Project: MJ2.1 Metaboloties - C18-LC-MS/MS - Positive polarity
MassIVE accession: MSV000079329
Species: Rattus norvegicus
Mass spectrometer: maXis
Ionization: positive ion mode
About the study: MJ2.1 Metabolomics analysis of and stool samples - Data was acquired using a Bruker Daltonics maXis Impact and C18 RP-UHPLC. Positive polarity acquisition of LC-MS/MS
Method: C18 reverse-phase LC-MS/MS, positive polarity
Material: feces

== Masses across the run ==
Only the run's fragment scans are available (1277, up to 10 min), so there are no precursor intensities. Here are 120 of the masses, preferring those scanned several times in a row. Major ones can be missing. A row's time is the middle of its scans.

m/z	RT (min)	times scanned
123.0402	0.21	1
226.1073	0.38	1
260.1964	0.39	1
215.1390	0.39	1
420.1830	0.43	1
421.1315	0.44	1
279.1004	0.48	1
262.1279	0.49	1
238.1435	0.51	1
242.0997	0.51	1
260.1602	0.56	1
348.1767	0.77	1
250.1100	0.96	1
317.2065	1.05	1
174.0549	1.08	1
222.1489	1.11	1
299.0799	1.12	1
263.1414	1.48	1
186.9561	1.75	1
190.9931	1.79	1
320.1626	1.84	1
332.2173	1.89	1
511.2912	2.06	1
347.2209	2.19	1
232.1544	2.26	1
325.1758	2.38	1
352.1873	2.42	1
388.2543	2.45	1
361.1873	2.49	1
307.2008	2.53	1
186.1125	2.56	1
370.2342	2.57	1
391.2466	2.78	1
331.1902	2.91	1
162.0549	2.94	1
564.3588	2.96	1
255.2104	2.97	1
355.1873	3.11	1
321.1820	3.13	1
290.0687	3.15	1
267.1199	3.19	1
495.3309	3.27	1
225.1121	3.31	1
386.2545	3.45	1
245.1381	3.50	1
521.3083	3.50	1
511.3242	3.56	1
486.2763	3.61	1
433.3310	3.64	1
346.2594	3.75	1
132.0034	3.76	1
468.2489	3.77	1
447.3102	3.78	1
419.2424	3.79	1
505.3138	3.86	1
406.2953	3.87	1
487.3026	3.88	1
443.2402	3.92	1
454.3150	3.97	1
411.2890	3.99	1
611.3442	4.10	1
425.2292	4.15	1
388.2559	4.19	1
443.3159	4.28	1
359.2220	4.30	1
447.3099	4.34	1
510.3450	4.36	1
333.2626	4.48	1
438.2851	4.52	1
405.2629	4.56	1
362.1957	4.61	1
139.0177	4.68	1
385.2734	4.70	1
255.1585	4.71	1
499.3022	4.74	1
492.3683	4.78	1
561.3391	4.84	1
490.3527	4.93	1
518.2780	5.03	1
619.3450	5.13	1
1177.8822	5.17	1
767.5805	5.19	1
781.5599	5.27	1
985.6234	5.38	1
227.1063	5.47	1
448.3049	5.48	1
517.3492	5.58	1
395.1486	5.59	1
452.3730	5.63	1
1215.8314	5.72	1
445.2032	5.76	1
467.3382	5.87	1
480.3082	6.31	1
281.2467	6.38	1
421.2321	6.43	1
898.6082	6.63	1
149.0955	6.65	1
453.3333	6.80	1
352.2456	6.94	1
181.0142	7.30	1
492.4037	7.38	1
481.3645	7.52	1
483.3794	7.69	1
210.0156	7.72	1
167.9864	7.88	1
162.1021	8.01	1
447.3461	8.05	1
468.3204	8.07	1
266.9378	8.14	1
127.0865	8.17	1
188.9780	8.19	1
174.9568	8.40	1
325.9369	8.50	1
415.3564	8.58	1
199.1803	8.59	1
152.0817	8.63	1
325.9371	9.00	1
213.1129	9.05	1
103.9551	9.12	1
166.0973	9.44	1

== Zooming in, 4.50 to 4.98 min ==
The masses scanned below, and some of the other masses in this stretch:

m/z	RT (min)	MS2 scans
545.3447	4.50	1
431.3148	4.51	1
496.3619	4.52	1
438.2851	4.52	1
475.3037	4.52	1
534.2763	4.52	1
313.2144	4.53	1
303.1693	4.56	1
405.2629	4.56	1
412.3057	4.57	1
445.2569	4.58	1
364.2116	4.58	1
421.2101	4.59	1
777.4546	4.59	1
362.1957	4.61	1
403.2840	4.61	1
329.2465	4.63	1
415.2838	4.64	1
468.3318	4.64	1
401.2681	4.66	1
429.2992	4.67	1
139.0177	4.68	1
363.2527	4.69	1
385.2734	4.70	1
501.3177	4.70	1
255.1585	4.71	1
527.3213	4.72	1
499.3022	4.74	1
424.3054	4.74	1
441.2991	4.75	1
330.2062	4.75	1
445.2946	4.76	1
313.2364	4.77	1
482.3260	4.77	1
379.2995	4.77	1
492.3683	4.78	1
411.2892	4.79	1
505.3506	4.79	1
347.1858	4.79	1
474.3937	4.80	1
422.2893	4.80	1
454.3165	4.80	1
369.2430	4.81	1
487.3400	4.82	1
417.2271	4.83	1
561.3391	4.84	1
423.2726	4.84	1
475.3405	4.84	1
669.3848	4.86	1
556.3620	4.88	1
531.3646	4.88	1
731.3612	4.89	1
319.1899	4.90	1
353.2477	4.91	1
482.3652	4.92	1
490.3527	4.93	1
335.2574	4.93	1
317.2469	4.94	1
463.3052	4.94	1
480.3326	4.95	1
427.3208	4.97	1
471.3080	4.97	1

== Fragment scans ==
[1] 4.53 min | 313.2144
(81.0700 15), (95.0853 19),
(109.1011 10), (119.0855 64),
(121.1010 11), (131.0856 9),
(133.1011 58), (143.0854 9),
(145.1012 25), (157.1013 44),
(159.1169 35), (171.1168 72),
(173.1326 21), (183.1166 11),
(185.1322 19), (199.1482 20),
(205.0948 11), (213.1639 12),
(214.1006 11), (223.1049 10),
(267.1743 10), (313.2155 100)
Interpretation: Tentative composition C21H29O2+.
Assigned peaks: 81.0700: C6H9+; 95.0853: C7H11+; 109.1011: C8H13+; 119.0855: C9H11+; 121.1010: C9H13+; 131.0856: C10H11+; 133.1011: C10H13+; 143.0854: C11H11+; 145.1012: C11H13+; 157.1013: C12H13+; 159.1169: C12H15+; 171.1168: C13H15+; 173.1326: C13H17+; 183.1166: C14H15+; 185.1322: C14H17+; 199.1482: C15H19+; 213.1639: C16H21+; 267.1743: C19H23O+ (C2H6O lost); 313.2155: precursor

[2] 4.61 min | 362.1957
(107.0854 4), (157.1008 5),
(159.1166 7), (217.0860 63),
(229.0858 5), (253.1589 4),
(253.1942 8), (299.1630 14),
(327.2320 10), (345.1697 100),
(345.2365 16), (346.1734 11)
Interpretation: Ion C20H28NO5+, likely [M+NH4]+ of C20H24O5; structure open.
Assigned peaks: 107.0854: C8H11+; 157.1008: C12H13+; 159.1166: C12H15+; 217.0860: C13H13O3+; 229.0858: C14H13O3+; 253.1589: C18H21O+; 253.1942: C19H25+; 299.1630: C19H23O3+ (CH5NO2 lost); 345.1697: C20H25O5+ (NH3 lost)

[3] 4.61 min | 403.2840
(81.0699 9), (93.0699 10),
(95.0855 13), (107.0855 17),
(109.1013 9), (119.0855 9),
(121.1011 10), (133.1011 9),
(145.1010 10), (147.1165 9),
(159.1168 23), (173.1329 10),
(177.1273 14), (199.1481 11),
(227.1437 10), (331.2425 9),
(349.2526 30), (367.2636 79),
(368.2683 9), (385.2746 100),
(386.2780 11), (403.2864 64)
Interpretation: Ion formula C25H39O4+; adduct and structure open. Class: Steroids and steroid derivatives.
Assigned peaks: 81.0699: C6H9+; 93.0699: C7H9+; 95.0855: C7H11+; 107.0855: C8H11+; 109.1013: C8H13+; 119.0855: C9H11+; 121.1011: C9H13+; 133.1011: C10H13+; 145.1010: C11H13+; 147.1165: C11H15+; 159.1168: C12H15+; 173.1329: C13H17+; 177.1273: C12H17O+; 199.1481: C15H19+; 227.1437: C16H19O+; 331.2425: C25H31+; 349.2526: C25H33O+ (3 H2O lost); 367.2636: C25H35O2+ (2 H2O lost); 385.2746: C25H37O3+ (H2O lost); 403.2864: precursor

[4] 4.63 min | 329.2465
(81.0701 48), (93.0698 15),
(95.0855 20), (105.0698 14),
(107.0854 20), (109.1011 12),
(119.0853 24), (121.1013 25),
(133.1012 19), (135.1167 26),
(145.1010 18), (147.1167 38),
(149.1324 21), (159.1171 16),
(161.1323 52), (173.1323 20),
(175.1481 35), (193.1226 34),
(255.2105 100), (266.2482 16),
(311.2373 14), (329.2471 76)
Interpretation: Ion formula C22H33O2+; adduct and structure open. Class: Steroids and steroid derivatives.
Assigned peaks: 81.0701: C6H9+; 93.0698: C7H9+; 95.0855: C7H11+; 105.0698: C8H9+; 107.0854: C8H11+; 109.1011: C8H13+; 119.0853: C9H11+; 121.1013: C9H13+; 133.1012: C10H13+; 135.1167: C10H15+; 145.1010: C11H13+; 147.1167: C11H15+; 149.1324: C11H17+; 159.1171: C12H15+; 161.1323: C12H17+; 173.1323: C13H17+; 175.1481: C13H19+; 193.1226: C12H17O2+; 255.2105: C19H27+ (C3H6O2 lost); 311.2373: C22H31O+ (H2O lost); 329.2471: precursor

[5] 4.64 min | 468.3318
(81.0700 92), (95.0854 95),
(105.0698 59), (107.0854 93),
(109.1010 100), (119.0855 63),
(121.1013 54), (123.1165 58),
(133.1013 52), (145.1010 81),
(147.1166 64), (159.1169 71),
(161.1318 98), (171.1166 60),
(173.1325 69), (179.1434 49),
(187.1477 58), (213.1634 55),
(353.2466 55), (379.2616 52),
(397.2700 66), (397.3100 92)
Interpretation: Ion C26H46NO6+, likely [M+NH4]+ of C26H42O6; structure open.
Assigned peaks: 81.0700: C6H9+; 95.0854: C7H11+; 105.0698: C8H9+; 107.0854: C8H11+; 109.1010: C8H13+; 119.0855: C9H11+; 121.1013: C9H13+; 123.1165: C9H15+; 133.1013: C10H13+; 145.1010: C11H13+; 147.1166: C11H15+; 159.1169: C12H15+; 161.1318: C12H17+; 171.1166: C13H15+; 173.1325: C13H17+; 179.1434: C12H19O+; 187.1477: C14H19+; 213.1634: C16H21+; 353.2466: C24H33O2+; 379.2616: C26H35O2+

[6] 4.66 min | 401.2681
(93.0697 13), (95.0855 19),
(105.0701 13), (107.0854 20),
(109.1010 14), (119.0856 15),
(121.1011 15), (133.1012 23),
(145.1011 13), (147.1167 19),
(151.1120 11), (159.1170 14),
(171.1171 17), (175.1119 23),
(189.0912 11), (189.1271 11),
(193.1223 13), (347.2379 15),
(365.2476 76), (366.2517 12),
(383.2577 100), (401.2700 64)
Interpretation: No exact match. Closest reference: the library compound, CC(CCC(=O)O)C1CCC2C3CC(=O)C4CC(O)CCC4(C)C3CCC12C ([M+H-H2O]+ 373.2737), shifted by +27.9949 (+CO). (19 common, 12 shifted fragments) Ion formula C25H37O4+. The formula is firmer than the structure.
Assigned peaks: 95.0855: C7H11+; 105.0701: C8H9+; 107.0854: C8H11+; 109.1010: C8H13+; 119.0856: C9H11+; 121.1011: C9H13+; 133.1012: C10H13+; 145.1011: C11H13+; 147.1167: C11H15+; 151.1120: C10H15O+; 159.1170: C12H15+; 171.1171: C13H15+; 175.1119: C12H15O+; 189.1271: C13H17O+; 347.2379: C25H31O+ (3 H2O lost); 365.2476: C25H33O2+ (2 H2O lost); 383.2577: C25H35O3+ (H2O lost); 401.2700: precursor

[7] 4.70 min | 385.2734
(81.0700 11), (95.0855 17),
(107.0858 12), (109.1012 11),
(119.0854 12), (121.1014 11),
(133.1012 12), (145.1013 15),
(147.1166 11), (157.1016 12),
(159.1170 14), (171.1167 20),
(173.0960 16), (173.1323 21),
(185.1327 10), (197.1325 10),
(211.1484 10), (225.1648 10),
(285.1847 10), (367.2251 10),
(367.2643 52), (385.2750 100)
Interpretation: Level 3: related to the [M+H-2H2O]+ ion of 1beta,3alpha,7alpha-Trihydroxy-5beta-cholan-24-oic Acid, CC(CCC(=O)O)C1CCC2C3C(O)CC4CC(O)CC(O)C4(C)C3CCC12C, with +C (+12.0000 Da). (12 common, 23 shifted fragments) Ion formula C25H37O3+. The scaffold is a hypothesis.
Assigned peaks: 95.0855: C7H11+; 107.0858: C8H11+; 109.1012: C8H13+; 119.0854: C9H11+; 121.1014: C9H13+; 133.1012: C10H13+; 145.1013: C11H13+; 147.1166: C11H15+; 157.1016: C12H13+; 159.1170: C12H15+; 171.1167: C13H15+; 173.1323: C13H17+; 185.1327: C14H17+; 197.1325: C15H17+; 211.1484: C16H19+; 225.1648: C17H21+; 285.1847: C19H25O2+; 367.2643: C25H35O2+ (H2O lost); 385.2750: precursor

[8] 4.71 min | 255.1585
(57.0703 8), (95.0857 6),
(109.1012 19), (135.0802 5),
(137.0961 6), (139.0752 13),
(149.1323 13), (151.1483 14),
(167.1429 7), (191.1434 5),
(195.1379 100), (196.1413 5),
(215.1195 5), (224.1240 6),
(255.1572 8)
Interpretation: Ion C14H23O4+, likely [M+H]+ of C14H22O4; structure open.
Assigned peaks: 57.0703: C4H9+; 95.0857: C7H11+; 109.1012: C8H13+; 135.0802: C9H11O+; 137.0961: C9H13O+; 139.0752: C8H11O2+; 149.1323: C11H17+; 151.1483: C11H19+; 167.1429: C11H19O+ (C3H4O3 lost); 191.1434: C13H19O+ (CH2O2 + H2O lost); 195.1379: C12H19O2+ (C2H4O2 lost); 255.1572: precursor

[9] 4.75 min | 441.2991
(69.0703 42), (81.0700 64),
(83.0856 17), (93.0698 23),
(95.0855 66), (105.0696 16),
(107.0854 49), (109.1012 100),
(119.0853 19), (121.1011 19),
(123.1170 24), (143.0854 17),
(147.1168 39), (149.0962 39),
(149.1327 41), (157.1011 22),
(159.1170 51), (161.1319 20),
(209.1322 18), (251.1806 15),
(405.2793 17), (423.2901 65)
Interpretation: Tentative composition C28H41O4+. Possibly formed in the source.
Assigned peaks: 69.0703: C5H9+; 81.0700: C6H9+; 83.0856: C6H11+; 93.0698: C7H9+; 95.0855: C7H11+; 105.0696: C8H9+; 107.0854: C8H11+; 109.1012: C8H13+; 119.0853: C9H11+; 121.1011: C9H13+; 123.1170: C9H15+; 143.0854: C11H11+; 147.1168: C11H15+; 149.0962: C10H13O+; 149.1327: C11H17+; 157.1011: C12H13+; 159.1170: C12H15+; 161.1319: C12H17+; 209.1322: C16H17+; 405.2793: C28H37O2+ (2 H2O lost); 423.2901: C28H39O3+ (H2O lost)

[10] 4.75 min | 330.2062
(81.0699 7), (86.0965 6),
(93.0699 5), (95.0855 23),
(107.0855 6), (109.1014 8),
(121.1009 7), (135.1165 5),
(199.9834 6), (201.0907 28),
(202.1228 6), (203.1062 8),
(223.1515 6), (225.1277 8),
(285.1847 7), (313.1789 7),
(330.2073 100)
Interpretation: Ion formula C20H28NO3+; adduct and structure open.
Assigned peaks: 81.0699: C6H9+; 93.0699: C7H9+; 95.0855: C7H11+; 107.0855: C8H11+; 109.1014: C8H13+; 121.1009: C9H13+; 135.1165: C10H15+; 201.0907: C13H13O2+; 202.1228: C13H16NO+; 203.1062: C13H15O2+; 225.1277: C16H17O+; 285.1847: C19H25O2+ (CH3NO lost); 313.1789: C20H25O3+ (NH3 lost); 330.2073: precursor

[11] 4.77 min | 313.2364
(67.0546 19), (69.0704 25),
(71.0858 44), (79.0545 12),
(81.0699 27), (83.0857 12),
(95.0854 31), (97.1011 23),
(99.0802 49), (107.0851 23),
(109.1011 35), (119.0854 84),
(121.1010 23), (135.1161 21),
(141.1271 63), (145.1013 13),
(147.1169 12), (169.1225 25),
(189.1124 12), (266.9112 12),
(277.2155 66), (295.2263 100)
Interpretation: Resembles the [M+H-H2O]+ spectrum of FA 18:2;O3 (m/z 311.2217); the precursor differs by +H2. (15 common, 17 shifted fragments) Ion formula C18H33O4+. The link is tentative.
Assigned peaks: 67.0546: C5H7+; 69.0704: C5H9+; 71.0858: C5H11+; 79.0545: C6H7+; 81.0699: C6H9+; 83.0857: C6H11+; 95.0854: C7H11+; 97.1011: C7H13+; 99.0802: C6H11O+; 107.0851: C8H11+; 109.1011: C8H13+; 119.0854: C9H11+; 121.1010: C9H13+; 135.1161: C10H15+; 145.1013: C11H13+; 147.1169: C11H15+; 277.2155: C18H29O2+ (2 H2O lost); 295.2263: C18H31O3+ (H2O lost)

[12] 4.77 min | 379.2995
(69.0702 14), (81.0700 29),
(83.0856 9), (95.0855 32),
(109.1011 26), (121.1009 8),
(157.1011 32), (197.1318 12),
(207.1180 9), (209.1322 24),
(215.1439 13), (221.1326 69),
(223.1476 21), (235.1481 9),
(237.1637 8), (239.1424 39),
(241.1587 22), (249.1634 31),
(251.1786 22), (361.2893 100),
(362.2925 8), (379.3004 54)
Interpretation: Ion formula C27H39O+; adduct and structure open.
Assigned peaks: 69.0702: C5H9+; 81.0700: C6H9+; 83.0856: C6H11+; 95.0855: C7H11+; 109.1011: C8H13+; 121.1009: C9H13+; 157.1011: C12H13+; 197.1318: C15H17+; 209.1322: C16H17+; 215.1439: C15H19O+; 221.1326: C17H17+; 223.1476: C17H19+; 235.1481: C18H19+; 237.1637: C18H21+; 239.1424: C17H19O+; 241.1587: C17H21O+; 249.1634: C19H21+; 251.1786: C19H23+; 361.2893: C27H37+ (H2O lost); 379.3004: precursor

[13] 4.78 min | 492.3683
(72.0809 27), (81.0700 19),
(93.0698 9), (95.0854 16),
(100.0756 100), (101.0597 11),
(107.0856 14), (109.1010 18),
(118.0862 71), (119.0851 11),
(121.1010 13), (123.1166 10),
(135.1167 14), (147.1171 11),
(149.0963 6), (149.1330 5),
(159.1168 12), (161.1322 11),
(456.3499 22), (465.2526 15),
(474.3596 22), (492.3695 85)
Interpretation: Ion C29H50NO5+, likely [M+H]+ of C29H49NO5; structure open. Class: Steroids and steroid derivatives.
Assigned peaks: 72.0809: C4H10N+; 81.0700: C6H9+; 93.0698: C7H9+; 95.0854: C7H11+; 100.0756: C5H10NO+; 101.0597: C5H9O2+; 107.0856: C8H11+; 109.1010: C8H13+; 118.0862: C5H12NO2+; 119.0851: C9H11+; 121.1010: C9H13+; 123.1166: C9H15+; 135.1167: C10H15+; 147.1171: C11H15+; 149.0963: C10H13O+; 149.1330: C11H17+; 159.1168: C12H15+; 161.1322: C12H17+; 474.3596: C29H48NO4+ (H2O lost); 492.3695: precursor

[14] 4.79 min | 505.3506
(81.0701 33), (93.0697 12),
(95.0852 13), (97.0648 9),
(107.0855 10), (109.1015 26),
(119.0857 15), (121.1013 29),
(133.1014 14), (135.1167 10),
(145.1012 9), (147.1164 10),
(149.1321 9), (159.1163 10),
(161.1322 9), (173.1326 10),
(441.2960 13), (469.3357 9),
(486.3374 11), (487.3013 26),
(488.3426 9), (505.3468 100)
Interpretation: Small ions: 173.1326 C13H17+, 161.1322 C12H17+, 159.1163 C12H15+, 149.1321 C11H17+, 147.1164 C11H15+, 145.1012 C11H13+, 135.1167 C10H15+, 133.1014 C10H13+, 121.1013 C9H13+, 119.0857 C9H11+, 109.1015 C8H13+, 107.0855 C8H11+, 97.0648 C6H9O+, 95.0852 C7H11+, 93.0697 C7H9+, 81.0701 C6H9+. Ranked ion formulas (unconfirmed): C30H49O6+, score 0.28; C28H50NaO6+, score 0.11.

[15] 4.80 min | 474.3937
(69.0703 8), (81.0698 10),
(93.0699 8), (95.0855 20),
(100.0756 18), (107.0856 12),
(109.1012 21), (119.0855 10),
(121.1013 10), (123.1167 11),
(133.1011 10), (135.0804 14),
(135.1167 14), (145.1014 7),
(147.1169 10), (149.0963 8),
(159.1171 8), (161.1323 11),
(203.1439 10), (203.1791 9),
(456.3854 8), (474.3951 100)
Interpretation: Ion formula C30H52NO3+; adduct and structure open.
Assigned peaks: 69.0703: C5H9+; 81.0698: C6H9+; 93.0699: C7H9+; 95.0855: C7H11+; 107.0856: C8H11+; 109.1012: C8H13+; 119.0855: C9H11+; 121.1013: C9H13+; 123.1167: C9H15+; 133.1011: C10H13+; 135.0804: C9H11O+; 135.1167: C10H15+; 145.1014: C11H13+; 147.1169: C11H15+; 149.0963: C10H13O+; 159.1171: C12H15+; 161.1323: C12H17+; 203.1439: C14H19O+; 203.1791: C15H23+; 456.3854: C30H50NO2+ (H2O lost); 474.3951: precursor

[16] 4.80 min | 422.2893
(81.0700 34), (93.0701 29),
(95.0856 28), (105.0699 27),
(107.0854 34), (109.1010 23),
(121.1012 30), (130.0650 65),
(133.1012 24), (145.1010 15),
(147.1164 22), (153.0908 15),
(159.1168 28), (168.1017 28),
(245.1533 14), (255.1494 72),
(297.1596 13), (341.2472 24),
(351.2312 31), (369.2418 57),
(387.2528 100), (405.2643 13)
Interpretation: Ion formula C24H40NO5+; adduct and structure open. This scan alone may not settle the call.
Assigned peaks: 81.0700: C6H9+; 93.0701: C7H9+; 95.0856: C7H11+; 105.0699: C8H9+; 107.0854: C8H11+; 109.1010: C8H13+; 121.1012: C9H13+; 133.1012: C10H13+; 145.1010: C11H13+; 147.1164: C11H15+; 153.0908: C9H13O2+; 159.1168: C12H15+; 168.1017: C9H14NO2+; 245.1533: C16H21O2+; 341.2472: C23H33O2+; 351.2312: C24H31O2+; 369.2418: C24H33O3+ (2 H2O + NH3 lost); 387.2528: C24H35O4+ (H2O + NH3 lost); 405.2643: C24H37O5+ (NH3 lost)

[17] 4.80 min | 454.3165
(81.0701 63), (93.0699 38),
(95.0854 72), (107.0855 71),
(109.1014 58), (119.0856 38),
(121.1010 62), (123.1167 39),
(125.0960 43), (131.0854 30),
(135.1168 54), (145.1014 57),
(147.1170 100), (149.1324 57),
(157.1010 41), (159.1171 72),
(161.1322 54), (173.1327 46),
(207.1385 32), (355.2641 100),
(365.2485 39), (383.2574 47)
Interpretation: Level 3: related to the [M+NH4]+ ion of cholic acid, CC(CCC(=O)O)C1CCC2C3C(O)CC4CC(O)CCC4(C)C3CC(O)C12C, with +CO (+27.9949 Da). (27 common, 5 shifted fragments) Formula C25H40O6, [M+NH4]+. The formula is firmer than the structure.
Assigned peaks: 81.0701: C6H9+; 93.0699: C7H9+; 95.0854: C7H11+; 107.0855: C8H11+; 109.1014: C8H13+; 119.0856: C9H11+; 121.1010: C9H13+; 125.0960: C8H13O+; 131.0854: C10H11+; 135.1168: C10H15+; 145.1014: C11H13+; 147.1170: C11H15+; 149.1324: C11H17+; 157.1010: C12H13+; 159.1171: C12H15+; 161.1322: C12H17+; 173.1327: C13H17+; 207.1385: C13H19O2+; 355.2641: C24H35O2+; 365.2485: C25H33O2+; 383.2574: C25H35O3+

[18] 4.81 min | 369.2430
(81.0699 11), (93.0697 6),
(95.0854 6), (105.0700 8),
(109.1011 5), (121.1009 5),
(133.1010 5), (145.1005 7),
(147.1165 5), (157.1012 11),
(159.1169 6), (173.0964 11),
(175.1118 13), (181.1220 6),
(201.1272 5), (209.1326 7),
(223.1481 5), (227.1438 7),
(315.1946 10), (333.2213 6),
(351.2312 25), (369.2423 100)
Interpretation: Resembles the [M+H-2H2O]+ spectrum of Muricholic acid (CC(CCC(=O)O)C1CCC2C3C(O)C(O)C4CC(O)CCC4(C)C3CCC12C, m/z 373.2737); the precursor differs by -H4. (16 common, 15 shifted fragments) That gives C24H33O3+. Treat the relationship as a lead only.
Assigned peaks: 81.0699: C6H9+; 93.0697: C7H9+; 95.0854: C7H11+; 105.0700: C8H9+; 109.1011: C8H13+; 121.1009: C9H13+; 133.1010: C10H13+; 145.1005: C11H13+; 147.1165: C11H15+; 157.1012: C12H13+; 159.1169: C12H15+; 173.0964: C12H13O+; 175.1118: C12H15O+; 181.1220: C11H17O2+; 209.1326: C16H17+; 223.1481: C17H19+; 227.1438: C16H19O+; 333.2213: C24H29O+ (2 H2O lost); 351.2312: C24H31O2+ (H2O lost); 369.2423: precursor

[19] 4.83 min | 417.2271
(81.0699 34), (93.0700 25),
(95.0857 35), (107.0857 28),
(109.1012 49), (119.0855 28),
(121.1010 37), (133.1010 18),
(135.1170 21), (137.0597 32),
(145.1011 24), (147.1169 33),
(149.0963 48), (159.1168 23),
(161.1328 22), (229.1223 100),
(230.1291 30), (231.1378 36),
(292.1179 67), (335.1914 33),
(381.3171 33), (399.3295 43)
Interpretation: Ion C24H33O6+, likely [M+H]+ of C24H32O6; structure open.
Assigned peaks: 81.0699: C6H9+; 93.0700: C7H9+; 95.0857: C7H11+; 107.0857: C8H11+; 109.1012: C8H13+; 119.0855: C9H11+; 121.1010: C9H13+; 133.1010: C10H13+; 135.1170: C10H15+; 137.0597: C8H9O2+; 145.1011: C11H13+; 147.1169: C11H15+; 149.0963: C10H13O+; 159.1168: C12H15+; 161.1328: C12H17+; 229.1223: C15H17O2+; 230.1291: C15H18O2+•; 231.1378: C15H19O2+

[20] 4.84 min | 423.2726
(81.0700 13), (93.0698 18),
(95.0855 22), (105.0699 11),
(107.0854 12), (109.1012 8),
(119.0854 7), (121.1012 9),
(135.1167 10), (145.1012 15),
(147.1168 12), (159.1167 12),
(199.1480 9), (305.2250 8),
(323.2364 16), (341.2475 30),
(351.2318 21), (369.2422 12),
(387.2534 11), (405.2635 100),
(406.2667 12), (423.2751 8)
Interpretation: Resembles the [M+H]+ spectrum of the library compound (CC(CCC(=O)O)C1CCC2C3C(=O)C(O)C4CC(O)CCC4(C)C3CCC12C, m/z 407.2792); the precursor differs by +O. 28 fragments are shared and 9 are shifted. Formula C24H38O6, [M+H]+. The link is tentative.
Assigned peaks: 81.0700: C6H9+; 93.0698: C7H9+; 95.0855: C7H11+; 105.0699: C8H9+; 107.0854: C8H11+; 109.1012: C8H13+; 119.0854: C9H11+; 121.1012: C9H13+; 135.1167: C10H15+; 145.1012: C11H13+; 147.1168: C11H15+; 159.1167: C12H15+; 199.1480: C15H19+; 323.2364: C23H31O+; 341.2475: C23H33O2+; 351.2318: C24H31O2+; 369.2422: C24H33O3+ (3 H2O lost); 387.2534: C24H35O4+ (2 H2O lost); 405.2635: C24H37O5+ (H2O lost); 423.2751: precursor

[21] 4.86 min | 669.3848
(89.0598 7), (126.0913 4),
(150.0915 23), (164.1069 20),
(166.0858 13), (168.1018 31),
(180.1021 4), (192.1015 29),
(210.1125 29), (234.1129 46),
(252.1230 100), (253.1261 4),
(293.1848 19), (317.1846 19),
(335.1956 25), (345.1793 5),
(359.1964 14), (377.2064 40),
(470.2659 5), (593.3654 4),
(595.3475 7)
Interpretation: Small ions: 164.1069 C10H14NO+, 150.0915 C9H12NO+, 89.0598 C4H9O2+.

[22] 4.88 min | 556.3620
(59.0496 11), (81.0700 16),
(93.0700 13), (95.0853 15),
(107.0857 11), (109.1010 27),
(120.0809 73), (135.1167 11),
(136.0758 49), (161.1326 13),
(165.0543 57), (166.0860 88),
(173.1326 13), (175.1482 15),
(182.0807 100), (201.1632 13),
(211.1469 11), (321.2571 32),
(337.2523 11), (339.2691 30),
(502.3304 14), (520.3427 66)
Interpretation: Ion C33H50NO6+, likely [M+H]+ of C33H49NO6; structure open. Class: Steroids and steroid derivatives.
Ranked candidates for C33H49NO6 [M+H]+: Tyr-HDCA, CC(CCC(=O)NC(Cc1ccc(O)cc1)C(=O)O)C1CCC2C3CC(O)C4CC(O)CCC4(C)C3CCC12C (in silico), p=0.18; Tyr-DCA, CC(CCC(=O)NC(Cc1ccc(O)cc1)C(=O)O)C1CCC2C3CCC4CC(O)CCC4(C)C3CC(O)C12C, p=0.03; none of these, p=0.79
Assigned peaks: 59.0496: C3H7O+; 81.0700: C6H9+; 93.0700: C7H9+; 95.0853: C7H11+; 107.0857: C8H11+; 109.1010: C8H13+; 120.0809: C8H10N+; 135.1167: C10H15+; 136.0758: C8H10NO+; 161.1326: C12H17+; 165.0543: C9H9O3+; 166.0860: C9H12NO2+; 173.1326: C13H17+; 175.1482: C13H19+; 182.0807: C9H12NO3+; 201.1632: C15H21+; 321.2571: C24H33+; 337.2523: C24H33O+; 339.2691: C24H35O+; 502.3304: C33H44NO3+ (3 H2O lost); 520.3427: C33H46NO4+ (2 H2O lost)

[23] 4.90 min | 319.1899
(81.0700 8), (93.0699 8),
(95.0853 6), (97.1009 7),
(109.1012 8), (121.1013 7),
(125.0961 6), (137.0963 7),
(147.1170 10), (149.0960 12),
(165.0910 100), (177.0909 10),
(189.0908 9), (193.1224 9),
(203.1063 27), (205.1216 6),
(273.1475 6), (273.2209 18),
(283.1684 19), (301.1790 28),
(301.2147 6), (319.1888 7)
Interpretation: Ion formula C19H27O4+; adduct and structure open.
Assigned peaks: 81.0700: C6H9+; 93.0699: C7H9+; 95.0853: C7H11+; 97.1009: C7H13+; 109.1012: C8H13+; 121.1013: C9H13+; 125.0961: C8H13O+; 137.0963: C9H13O+; 147.1170: C11H15+; 149.0960: C10H13O+; 165.0910: C10H13O2+; 177.0909: C11H13O2+; 189.0908: C12H13O2+; 193.1224: C12H17O2+; 203.1063: C13H15O2+; 205.1216: C13H17O2+; 273.1475: C17H21O3+ (C2H6O lost); 283.1684: C19H23O2+ (2 H2O lost); 301.1790: C19H25O3+ (H2O lost); 319.1888: precursor

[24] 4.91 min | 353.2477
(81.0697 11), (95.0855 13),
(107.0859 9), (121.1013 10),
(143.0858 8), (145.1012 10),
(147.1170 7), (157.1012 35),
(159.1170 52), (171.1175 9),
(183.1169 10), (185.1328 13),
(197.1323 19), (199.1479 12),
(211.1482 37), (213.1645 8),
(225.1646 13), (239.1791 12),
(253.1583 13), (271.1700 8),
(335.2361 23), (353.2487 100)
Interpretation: Ion formula C24H33O2+; adduct and structure open. Class: Steroids and steroid derivatives.
Assigned peaks: 81.0697: C6H9+; 95.0855: C7H11+; 107.0859: C8H11+; 121.1013: C9H13+; 143.0858: C11H11+; 145.1012: C11H13+; 147.1170: C11H15+; 157.1012: C12H13+; 159.1170: C12H15+; 171.1175: C13H15+; 183.1169: C14H15+; 185.1328: C14H17+; 197.1323: C15H17+; 199.1479: C15H19+; 211.1482: C16H19+; 213.1645: C16H21+; 225.1646: C17H21+; 239.1791: C18H23+; 253.1583: C18H21O+; 271.1700: C18H23O2+ (C6H10 lost); 335.2361: C24H31O+ (H2O lost); 353.2487: precursor

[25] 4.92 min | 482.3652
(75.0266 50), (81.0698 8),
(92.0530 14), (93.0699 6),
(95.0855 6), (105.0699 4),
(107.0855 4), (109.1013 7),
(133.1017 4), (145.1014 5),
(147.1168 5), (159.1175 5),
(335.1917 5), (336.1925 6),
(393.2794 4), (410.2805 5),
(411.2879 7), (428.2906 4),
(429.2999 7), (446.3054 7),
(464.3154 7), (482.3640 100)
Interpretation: Small ions: 159.1175 C12H15+, 147.1168 C11H15+, 145.1014 C11H13+, 133.1017 C10H13+, 109.1013 C8H13+, 107.0855 C8H11+, 105.0699 C8H9+, 95.0855 C7H11+, 93.0699 C7H9+, 81.0698 C6H9+. Ranked ion formulas (unconfirmed): C28H52NO3S+, score 0.24.

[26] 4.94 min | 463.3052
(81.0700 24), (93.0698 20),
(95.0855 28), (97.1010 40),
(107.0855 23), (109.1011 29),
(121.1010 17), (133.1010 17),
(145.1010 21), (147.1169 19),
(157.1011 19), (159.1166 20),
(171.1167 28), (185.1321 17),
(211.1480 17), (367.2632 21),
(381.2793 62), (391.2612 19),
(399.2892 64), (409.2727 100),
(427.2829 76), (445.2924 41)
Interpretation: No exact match. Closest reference: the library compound, CC(CCC(=O)O)C1CCC2C3C(=O)C(O)C4CC(O)CCC4(C)C3CCC12C ([M+H]+ 407.2792), shifted by +56.0262 (+C3H4O). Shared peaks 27, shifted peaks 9. Formula C27H42O6, [M+H]+. Treat the relationship as a lead only.
Assigned peaks: 81.0700: C6H9+; 93.0698: C7H9+; 95.0855: C7H11+; 107.0855: C8H11+; 109.1011: C8H13+; 121.1010: C9H13+; 133.1010: C10H13+; 145.1010: C11H13+; 147.1169: C11H15+; 157.1011: C12H13+; 159.1166: C12H15+; 171.1167: C13H15+; 185.1321: C14H17+; 211.1480: C16H19+; 381.2793: C26H37O2+; 391.2612: C27H35O2+; 399.2892: C26H39O3+ (CH2O2 + H2O lost); 409.2727: C27H37O3+ (3 H2O lost); 427.2829: C27H39O4+ (2 H2O lost)

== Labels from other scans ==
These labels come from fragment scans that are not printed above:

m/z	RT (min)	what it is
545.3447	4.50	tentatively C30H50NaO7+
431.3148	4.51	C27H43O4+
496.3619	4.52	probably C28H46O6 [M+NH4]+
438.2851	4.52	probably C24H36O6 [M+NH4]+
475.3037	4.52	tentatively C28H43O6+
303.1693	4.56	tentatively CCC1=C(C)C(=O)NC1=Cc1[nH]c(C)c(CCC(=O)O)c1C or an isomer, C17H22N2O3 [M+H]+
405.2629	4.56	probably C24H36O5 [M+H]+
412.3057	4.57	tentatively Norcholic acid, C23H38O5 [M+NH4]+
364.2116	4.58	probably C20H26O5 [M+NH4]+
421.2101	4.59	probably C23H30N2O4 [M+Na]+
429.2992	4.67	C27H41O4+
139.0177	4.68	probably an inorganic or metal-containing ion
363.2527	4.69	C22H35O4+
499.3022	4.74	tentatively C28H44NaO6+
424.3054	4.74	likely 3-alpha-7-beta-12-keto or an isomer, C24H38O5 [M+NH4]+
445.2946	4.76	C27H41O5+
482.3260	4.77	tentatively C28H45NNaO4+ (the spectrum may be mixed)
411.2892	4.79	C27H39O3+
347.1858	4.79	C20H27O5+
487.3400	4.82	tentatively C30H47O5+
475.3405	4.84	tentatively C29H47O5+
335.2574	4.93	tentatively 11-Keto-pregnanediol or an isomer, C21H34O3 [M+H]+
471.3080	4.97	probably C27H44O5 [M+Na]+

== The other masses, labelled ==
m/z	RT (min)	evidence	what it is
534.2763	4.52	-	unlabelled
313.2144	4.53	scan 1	tentatively C21H29O2+
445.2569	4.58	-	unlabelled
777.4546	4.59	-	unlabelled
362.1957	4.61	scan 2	probably C20H24O5 [M+NH4]+
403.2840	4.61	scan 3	C25H39O4+
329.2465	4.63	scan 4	C22H33O2+
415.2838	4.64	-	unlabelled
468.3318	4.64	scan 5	probably C26H42O6 [M+NH4]+
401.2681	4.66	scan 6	C25H37O4+
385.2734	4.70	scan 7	C25H37O3+
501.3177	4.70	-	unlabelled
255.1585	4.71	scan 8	probably C14H22O4 [M+H]+
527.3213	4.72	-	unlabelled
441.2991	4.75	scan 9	tentatively C28H41O4+
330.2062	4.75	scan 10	C20H28NO3+
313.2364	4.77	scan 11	C18H33O4+
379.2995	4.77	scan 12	C27H39O+
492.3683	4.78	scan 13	probably C29H49NO5 [M+H]+
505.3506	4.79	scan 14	unlabelled
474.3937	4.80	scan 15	C30H52NO3+
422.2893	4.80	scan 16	probably C24H40NO5+
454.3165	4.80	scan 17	probably C25H40O6 [M+NH4]+
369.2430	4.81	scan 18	C24H33O3+
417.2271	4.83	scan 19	probably C24H32O6 [M+H]+
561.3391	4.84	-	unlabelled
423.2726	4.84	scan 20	probably C24H38O6 [M+H]+
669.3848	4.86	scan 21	unlabelled
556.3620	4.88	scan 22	probably C33H49NO6 [M+H]+
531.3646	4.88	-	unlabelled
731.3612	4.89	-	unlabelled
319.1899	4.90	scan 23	C19H27O4+
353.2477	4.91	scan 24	C24H33O2+
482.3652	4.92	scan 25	unlabelled
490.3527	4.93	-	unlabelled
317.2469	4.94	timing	probably [M+H-H2O]+ of the molecule that gives 335.2574 (tentatively 11-Keto-pregnanediol or an isomer)
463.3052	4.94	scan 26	probably C27H42O6 [M+H]+
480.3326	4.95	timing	probably [M+NH4]+ of the molecule that gives 463.3052 (C27H42O6)
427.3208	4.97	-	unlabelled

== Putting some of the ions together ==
- At 4.93 min, 2 masses probably come from one molecule, tentatively 11-Keto-pregnanediol or an isomer (C21H34O3): 335.2574 [M+H]+ and 317.2469 [M+H-H2O]+.
- At 4.94 min, 2 masses probably come from one molecule, C27H42O6: 463.3052 [M+H]+ and 480.3326 [M+NH4]+.